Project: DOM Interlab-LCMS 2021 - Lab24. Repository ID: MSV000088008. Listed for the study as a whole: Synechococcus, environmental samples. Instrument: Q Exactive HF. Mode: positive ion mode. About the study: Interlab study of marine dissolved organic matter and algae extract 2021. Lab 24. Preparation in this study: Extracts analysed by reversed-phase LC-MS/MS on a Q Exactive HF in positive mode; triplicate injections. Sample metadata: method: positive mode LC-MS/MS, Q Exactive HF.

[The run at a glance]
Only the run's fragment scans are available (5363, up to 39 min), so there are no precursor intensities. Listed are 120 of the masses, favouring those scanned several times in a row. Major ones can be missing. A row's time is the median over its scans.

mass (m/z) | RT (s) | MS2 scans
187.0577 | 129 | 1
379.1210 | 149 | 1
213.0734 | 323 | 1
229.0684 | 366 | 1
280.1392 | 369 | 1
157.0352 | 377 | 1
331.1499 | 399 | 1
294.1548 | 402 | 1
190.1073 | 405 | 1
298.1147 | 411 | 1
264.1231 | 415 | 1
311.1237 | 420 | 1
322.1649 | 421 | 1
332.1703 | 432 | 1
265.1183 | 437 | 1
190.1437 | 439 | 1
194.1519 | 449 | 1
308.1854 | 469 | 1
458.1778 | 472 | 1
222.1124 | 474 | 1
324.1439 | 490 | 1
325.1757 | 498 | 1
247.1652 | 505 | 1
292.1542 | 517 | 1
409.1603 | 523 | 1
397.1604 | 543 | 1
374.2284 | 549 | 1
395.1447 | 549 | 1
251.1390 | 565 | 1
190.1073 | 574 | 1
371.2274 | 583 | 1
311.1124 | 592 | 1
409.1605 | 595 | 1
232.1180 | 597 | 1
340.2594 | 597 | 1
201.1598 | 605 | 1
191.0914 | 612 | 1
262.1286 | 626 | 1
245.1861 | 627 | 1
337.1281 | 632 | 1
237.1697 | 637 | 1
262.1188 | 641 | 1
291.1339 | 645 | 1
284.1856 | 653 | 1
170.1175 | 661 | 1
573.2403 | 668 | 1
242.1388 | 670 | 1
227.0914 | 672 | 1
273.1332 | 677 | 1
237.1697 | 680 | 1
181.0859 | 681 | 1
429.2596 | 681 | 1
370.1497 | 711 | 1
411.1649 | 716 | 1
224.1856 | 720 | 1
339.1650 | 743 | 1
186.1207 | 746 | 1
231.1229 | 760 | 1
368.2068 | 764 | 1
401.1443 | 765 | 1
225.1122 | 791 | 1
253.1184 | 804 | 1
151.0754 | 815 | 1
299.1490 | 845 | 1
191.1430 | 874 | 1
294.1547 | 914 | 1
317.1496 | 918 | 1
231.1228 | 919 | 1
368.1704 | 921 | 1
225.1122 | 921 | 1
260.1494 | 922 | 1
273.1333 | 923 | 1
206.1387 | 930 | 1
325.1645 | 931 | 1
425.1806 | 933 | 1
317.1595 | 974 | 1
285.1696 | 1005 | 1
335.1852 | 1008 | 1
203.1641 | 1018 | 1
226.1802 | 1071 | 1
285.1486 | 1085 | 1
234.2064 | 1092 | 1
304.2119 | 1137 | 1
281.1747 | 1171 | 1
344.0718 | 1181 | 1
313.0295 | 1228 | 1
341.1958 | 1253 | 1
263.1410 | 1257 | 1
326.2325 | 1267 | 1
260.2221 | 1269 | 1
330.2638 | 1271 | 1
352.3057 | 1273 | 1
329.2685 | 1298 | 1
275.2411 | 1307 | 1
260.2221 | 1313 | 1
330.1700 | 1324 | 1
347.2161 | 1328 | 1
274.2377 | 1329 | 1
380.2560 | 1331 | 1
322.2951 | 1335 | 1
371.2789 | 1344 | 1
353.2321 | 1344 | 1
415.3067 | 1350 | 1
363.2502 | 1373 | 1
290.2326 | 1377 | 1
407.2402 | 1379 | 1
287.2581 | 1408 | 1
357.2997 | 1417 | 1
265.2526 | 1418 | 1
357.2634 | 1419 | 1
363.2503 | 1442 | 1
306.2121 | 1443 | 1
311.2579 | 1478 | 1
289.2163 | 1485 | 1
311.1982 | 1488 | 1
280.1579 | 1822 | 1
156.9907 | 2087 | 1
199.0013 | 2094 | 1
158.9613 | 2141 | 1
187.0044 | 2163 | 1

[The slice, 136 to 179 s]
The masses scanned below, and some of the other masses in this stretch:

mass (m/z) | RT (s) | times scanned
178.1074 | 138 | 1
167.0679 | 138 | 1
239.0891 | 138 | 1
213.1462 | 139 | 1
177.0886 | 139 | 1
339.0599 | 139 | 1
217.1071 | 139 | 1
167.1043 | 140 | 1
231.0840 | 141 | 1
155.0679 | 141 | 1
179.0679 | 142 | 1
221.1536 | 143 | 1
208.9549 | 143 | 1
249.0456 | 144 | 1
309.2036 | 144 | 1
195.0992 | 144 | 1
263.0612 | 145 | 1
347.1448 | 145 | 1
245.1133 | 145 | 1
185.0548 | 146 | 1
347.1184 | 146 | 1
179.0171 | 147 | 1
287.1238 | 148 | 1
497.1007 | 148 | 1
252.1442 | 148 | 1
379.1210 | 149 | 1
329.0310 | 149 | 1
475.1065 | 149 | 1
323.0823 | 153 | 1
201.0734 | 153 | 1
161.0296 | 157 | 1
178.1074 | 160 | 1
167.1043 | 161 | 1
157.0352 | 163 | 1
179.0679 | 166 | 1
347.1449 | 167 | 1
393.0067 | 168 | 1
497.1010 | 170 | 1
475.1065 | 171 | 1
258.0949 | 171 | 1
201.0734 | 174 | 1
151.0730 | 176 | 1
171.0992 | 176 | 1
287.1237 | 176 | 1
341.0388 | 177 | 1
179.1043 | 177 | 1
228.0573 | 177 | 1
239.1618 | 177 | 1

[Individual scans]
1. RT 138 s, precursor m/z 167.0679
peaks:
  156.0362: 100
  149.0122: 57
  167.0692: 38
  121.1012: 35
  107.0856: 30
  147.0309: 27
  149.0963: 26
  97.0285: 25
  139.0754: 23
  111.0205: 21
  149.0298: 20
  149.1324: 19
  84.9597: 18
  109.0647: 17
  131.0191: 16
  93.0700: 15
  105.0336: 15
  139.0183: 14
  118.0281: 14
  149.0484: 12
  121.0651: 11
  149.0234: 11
Fragments with one fitting formula: 97.0285 C5H5O2+.

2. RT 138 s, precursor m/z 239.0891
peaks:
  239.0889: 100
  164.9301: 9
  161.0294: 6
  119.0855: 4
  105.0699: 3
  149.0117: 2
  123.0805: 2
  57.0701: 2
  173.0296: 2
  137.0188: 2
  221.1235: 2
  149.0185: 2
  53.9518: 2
Best ion formula, uncertain: C10H16NaO5+. This ion alone may not settle the call.

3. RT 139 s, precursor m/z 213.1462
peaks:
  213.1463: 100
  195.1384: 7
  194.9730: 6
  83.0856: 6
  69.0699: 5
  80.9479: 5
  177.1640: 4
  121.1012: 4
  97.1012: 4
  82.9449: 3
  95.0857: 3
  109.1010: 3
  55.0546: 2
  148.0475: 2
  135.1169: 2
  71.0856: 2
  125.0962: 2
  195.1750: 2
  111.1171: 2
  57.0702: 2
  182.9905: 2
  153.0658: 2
The ion is C10H22NaO3+. This ion alone may not settle the call.

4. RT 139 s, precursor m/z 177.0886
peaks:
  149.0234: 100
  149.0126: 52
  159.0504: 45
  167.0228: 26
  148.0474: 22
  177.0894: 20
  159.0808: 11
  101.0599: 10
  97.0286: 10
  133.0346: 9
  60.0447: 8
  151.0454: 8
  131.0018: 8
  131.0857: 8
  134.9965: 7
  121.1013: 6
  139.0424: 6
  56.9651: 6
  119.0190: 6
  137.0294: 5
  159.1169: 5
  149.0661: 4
The ion is C9H14NaO2+. This ion alone may not settle the call. Some main peaks are unassigned, so the spectrum may be mixed.

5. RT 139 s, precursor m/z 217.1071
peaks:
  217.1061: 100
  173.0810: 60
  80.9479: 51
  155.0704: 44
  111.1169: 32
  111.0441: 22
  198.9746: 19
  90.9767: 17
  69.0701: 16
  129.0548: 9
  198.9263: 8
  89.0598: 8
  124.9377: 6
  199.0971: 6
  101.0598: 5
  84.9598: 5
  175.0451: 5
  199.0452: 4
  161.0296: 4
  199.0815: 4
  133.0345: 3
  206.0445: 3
Ion C10H17O5+, likely [M+H]+ of C10H16O5; structure open.
Peak assignments: 69.0701 C5H9+ | 89.0598 C4H9O2+ | 101.0598 C5H9O2+ | 111.0441 C6H7O2+ | 111.1169 C8H15+ | 129.0548 C6H9O3+ | 155.0704 C8H11O3+ | 173.0810 C8H13O4+ | 199.0971 C10H15O4+ | 217.1061 precursor
Ranked candidates: 0.47 Lactone G (AA-DEG), O=C1CCCCC(=O)OCCOCCO1 as [M+H]+ | 0.08 bis(2-hydroxyethyl) hexanedioate, O=C(CCCCC(=O)OCCO)OCCO as [M+H-H2O]+ | 0.45 something else

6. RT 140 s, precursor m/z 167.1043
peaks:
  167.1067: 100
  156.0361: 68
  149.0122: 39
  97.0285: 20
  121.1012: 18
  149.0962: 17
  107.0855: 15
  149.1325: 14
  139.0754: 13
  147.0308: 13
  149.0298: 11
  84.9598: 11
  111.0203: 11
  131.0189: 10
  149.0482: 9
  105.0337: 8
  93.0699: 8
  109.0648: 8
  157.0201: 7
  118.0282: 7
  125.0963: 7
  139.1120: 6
The ion is C10H15O2+.

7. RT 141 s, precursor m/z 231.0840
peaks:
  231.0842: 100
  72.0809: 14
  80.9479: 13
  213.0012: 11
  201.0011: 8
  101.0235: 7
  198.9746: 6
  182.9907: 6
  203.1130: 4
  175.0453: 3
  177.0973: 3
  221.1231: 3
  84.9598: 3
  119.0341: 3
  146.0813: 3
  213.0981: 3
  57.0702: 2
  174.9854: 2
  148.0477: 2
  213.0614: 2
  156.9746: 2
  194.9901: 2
Best ion formula, uncertain: C8H16NaO6+. The call may need more than this one scan.

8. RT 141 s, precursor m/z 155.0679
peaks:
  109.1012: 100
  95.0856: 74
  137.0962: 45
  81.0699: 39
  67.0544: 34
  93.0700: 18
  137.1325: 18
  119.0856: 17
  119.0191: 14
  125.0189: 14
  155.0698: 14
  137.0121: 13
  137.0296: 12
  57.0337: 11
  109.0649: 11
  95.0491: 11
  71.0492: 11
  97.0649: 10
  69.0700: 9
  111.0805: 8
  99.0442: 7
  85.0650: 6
Best ion formula, uncertain: C6H12NaO3+. Some main peaks are unassigned, so the spectrum may be mixed.

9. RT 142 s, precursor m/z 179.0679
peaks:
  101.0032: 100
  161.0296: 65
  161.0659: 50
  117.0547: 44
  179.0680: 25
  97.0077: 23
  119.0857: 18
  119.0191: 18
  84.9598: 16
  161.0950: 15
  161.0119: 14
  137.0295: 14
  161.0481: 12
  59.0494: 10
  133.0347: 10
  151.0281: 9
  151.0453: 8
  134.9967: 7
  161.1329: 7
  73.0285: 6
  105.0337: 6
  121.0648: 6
Fragments with one fitting formula: 117.0547 C5H9O3+, 73.0285 C3H5O2+, 59.0494 C3H7O+.

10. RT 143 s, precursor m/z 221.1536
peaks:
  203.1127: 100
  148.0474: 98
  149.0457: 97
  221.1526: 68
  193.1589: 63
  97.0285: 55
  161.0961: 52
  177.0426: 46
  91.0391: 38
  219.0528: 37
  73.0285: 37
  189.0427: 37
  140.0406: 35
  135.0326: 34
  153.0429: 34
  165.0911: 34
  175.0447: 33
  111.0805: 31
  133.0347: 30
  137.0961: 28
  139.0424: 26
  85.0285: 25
Ion C14H21O2+, likely [M+H]+ of C14H20O2; structure open.

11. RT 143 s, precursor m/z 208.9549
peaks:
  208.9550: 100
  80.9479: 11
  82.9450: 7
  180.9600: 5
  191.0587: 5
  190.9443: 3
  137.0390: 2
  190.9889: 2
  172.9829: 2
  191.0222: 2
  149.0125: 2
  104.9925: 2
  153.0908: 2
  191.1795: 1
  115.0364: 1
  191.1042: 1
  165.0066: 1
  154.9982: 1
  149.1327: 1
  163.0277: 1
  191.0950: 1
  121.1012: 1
Mass differences fit H2O to 190.9443, CO to 180.9600.

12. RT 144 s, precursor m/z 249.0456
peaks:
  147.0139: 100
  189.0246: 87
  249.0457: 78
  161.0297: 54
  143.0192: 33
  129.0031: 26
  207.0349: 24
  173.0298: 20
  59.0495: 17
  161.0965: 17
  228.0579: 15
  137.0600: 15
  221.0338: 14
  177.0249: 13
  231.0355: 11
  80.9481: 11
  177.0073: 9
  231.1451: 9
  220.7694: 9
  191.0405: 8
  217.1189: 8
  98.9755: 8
Mass differences fit H2O to 231.0355, C2H2O to 207.0349, C2H4O2 to 189.0246. Tentative formulas, best first: C9H14ClN2O2S+ 0.15; C8H14N2O3PS+ 0.13.

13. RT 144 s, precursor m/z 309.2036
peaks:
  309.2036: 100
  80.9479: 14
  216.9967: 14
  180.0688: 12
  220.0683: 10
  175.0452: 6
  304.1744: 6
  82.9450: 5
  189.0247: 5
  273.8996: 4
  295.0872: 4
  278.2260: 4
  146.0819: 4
The ion is C16H30NaO4+. This ion alone may not settle the call.

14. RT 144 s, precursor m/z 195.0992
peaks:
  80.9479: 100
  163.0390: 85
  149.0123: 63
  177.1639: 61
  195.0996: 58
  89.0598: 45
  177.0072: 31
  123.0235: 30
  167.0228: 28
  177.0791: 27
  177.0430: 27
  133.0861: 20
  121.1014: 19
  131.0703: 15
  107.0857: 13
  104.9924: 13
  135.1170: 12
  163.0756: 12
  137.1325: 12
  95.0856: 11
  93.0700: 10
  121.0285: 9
Fragments with one fitting formula: 133.0861 C6H13O3+, 131.0703 C6H11O3+, 95.0856 C7H11+, 89.0598 C4H9O2+. Commonly read as 133.0861 (polyethylene glycol unit), 89.0598 (polyethylene glycol unit), though other structures fit.

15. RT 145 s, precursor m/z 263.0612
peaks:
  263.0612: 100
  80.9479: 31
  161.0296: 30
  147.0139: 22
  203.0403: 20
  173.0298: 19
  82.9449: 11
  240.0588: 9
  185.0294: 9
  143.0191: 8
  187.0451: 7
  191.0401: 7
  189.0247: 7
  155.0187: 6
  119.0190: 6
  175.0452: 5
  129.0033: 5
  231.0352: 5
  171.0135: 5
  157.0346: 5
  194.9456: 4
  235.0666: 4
Mass differences fit CO to 235.0666, CH4O to 231.0352, C2H4O2 to 203.0403.

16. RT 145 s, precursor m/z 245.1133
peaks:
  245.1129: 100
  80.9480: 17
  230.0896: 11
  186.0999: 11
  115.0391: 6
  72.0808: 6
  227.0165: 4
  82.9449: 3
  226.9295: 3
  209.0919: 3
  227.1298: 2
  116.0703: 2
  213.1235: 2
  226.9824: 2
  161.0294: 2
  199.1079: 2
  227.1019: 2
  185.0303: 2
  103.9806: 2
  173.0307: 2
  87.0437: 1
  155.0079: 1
The ion is C10H17N2O5+. Likely class: Carboxylic acids and derivatives.
Peak assignments: 72.0808 C4H10N+ | 87.0437 C4H7O2+ | 115.0391 C5H7O3+ | 116.0703 C5H10NO2+ | 199.1079 C9H15N2O3+ | 209.0919 C10H13N2O3+ | 227.1019 C10H15N2O4+ | 230.0896 C9H14N2O5+• | 245.1129 precursor

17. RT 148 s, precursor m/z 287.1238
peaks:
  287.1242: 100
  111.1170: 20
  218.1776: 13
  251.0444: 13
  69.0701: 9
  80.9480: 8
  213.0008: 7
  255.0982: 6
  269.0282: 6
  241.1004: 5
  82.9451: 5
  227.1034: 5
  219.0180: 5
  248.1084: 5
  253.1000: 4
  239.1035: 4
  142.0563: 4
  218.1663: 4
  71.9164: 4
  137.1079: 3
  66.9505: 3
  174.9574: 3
Mass differences fit CH4O to 255.0982, C2H4O2 to 227.1034. Fragments with one fitting formula: 137.1079 C8H13N2+, 111.1170 C8H15+, 69.0701 C5H9+.

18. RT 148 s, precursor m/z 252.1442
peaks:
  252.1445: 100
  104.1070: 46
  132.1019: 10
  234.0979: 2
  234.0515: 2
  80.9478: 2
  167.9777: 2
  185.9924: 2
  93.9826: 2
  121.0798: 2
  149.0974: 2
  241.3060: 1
Fragments with one fitting formula: 132.1019 C6H14NO2+, 104.1070 C5H14NO+. Commonly read as 104.1070 (choline), though other structures fit. Tentative formulas, best first: C10H22NO6+ 0.51.

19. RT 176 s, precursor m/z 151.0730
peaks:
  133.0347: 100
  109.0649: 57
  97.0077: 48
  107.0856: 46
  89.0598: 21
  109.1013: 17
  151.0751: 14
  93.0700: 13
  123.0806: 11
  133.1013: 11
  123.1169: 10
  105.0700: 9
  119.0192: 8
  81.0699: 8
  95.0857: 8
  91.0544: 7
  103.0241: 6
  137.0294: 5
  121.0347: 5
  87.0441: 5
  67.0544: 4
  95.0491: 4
The ion is C9H11O2+.

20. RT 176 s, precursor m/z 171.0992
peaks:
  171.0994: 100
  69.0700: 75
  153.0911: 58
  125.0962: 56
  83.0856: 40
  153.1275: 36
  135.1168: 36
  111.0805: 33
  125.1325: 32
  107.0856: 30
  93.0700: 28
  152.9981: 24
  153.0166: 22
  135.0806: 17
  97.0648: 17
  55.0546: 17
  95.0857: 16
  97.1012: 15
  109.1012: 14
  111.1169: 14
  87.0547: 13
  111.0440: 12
Fragments with one fitting formula: 111.0440 C6H7O2+, 97.0648 C6H9O+.

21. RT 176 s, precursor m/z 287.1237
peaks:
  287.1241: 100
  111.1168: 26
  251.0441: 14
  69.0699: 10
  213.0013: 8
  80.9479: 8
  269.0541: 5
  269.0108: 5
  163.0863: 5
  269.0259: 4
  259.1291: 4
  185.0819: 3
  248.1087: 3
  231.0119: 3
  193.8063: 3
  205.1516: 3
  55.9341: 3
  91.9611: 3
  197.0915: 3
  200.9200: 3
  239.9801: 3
Mass differences fit CO to 259.1291. Fragments with one fitting formula: 163.0863 C9H11N2O+, 111.1168 C8H15+, 69.0699 C5H9+.

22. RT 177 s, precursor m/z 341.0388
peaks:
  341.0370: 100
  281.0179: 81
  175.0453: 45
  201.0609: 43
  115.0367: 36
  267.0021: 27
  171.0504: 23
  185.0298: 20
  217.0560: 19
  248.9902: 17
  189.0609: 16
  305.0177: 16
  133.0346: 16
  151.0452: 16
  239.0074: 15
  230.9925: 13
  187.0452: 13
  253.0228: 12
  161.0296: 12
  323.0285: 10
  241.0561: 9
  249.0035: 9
Mass differences fit H2O to 323.0285, 2 H2O to 305.0177, C2H4O2 to 281.0179.

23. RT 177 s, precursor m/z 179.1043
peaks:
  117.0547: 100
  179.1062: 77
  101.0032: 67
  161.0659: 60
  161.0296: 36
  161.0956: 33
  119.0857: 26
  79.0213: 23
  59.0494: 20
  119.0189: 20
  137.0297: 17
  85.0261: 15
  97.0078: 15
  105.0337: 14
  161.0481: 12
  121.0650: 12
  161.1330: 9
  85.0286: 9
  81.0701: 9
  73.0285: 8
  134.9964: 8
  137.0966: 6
Fragments with one fitting formula: 137.0966 C9H13O+, 121.0650 C8H9O+, 117.0547 C5H9O3+, 85.0286 C4H5O2+, 81.0701 C6H9+, 73.0285 C3H5O2+, 59.0494 C3H7O+.

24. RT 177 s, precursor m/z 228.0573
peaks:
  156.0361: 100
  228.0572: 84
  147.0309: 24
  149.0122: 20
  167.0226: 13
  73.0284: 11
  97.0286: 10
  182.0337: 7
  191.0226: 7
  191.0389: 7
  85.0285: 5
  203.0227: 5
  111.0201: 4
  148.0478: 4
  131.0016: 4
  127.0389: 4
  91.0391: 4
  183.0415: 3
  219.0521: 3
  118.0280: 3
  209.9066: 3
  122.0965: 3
Fragments with one fitting formula: 73.0284 C3H5O2+.

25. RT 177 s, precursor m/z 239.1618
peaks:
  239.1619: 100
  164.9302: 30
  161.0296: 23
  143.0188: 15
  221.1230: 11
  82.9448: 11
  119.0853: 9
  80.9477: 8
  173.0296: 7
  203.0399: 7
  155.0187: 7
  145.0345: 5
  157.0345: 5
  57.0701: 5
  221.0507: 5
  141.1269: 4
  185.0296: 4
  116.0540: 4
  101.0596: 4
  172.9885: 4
Best ion formula, uncertain: C12H24NaO3+. This ion alone may not settle the call.

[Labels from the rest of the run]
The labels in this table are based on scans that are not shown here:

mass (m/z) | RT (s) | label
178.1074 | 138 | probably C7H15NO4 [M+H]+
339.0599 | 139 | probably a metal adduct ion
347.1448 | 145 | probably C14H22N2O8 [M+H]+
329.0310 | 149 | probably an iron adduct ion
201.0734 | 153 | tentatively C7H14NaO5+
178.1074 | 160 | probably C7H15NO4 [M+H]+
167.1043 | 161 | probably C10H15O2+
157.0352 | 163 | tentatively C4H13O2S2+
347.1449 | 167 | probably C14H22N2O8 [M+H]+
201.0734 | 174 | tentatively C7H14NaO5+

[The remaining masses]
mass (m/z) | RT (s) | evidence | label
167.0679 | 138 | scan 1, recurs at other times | unknown (perhaps background, or a peak's tail)
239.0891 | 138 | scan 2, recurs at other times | tentatively C10H16NaO5+ (perhaps background, or a peak's tail)
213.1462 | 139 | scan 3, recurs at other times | probably C10H22NaO3+ (perhaps background, or a peak's tail)
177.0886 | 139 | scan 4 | probably C9H14NaO2+ (the spectrum may be mixed)
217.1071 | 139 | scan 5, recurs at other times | probably C10H16O5 [M+H]+ (perhaps background, or a peak's tail)
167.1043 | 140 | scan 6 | probably C10H15O2+
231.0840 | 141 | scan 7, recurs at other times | tentatively C8H16NaO6+ (perhaps background, or a peak's tail)
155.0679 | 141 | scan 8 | tentatively C6H12NaO3+ (the spectrum may be mixed)
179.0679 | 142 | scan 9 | unknown
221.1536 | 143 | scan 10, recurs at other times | probably C14H20O2 [M+H]+ (perhaps background, or a peak's tail)
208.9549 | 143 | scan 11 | unknown
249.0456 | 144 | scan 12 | unknown
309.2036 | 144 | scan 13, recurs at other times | probably C16H30NaO4+ (perhaps background, or a peak's tail)
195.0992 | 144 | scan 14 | unknown
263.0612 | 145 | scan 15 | unknown
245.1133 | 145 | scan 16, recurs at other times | C10H17N2O5+ (perhaps background, or a peak's tail)
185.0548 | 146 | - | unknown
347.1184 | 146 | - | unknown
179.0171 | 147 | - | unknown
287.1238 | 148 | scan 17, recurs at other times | unknown (perhaps background, or a peak's tail)
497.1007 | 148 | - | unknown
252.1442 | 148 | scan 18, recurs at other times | unknown (perhaps background, or a peak's tail)
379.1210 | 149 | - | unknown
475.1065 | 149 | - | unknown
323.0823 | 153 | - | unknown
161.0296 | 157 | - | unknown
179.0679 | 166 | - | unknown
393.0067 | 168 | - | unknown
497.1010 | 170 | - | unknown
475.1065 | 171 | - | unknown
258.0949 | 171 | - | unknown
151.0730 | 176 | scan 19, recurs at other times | probably C9H11O2+ (perhaps background, or a peak's tail)
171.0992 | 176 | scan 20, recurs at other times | unknown (perhaps background, or a peak's tail)
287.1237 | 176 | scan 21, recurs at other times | unknown (perhaps background, or a peak's tail)
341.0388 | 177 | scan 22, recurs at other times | unknown (perhaps background, or a peak's tail)
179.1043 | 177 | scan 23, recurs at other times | unknown (perhaps background, or a peak's tail)
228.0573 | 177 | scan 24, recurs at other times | unknown (perhaps background, or a peak's tail)
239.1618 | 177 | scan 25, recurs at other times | tentatively C12H24NaO3+ (perhaps background, or a peak's tail)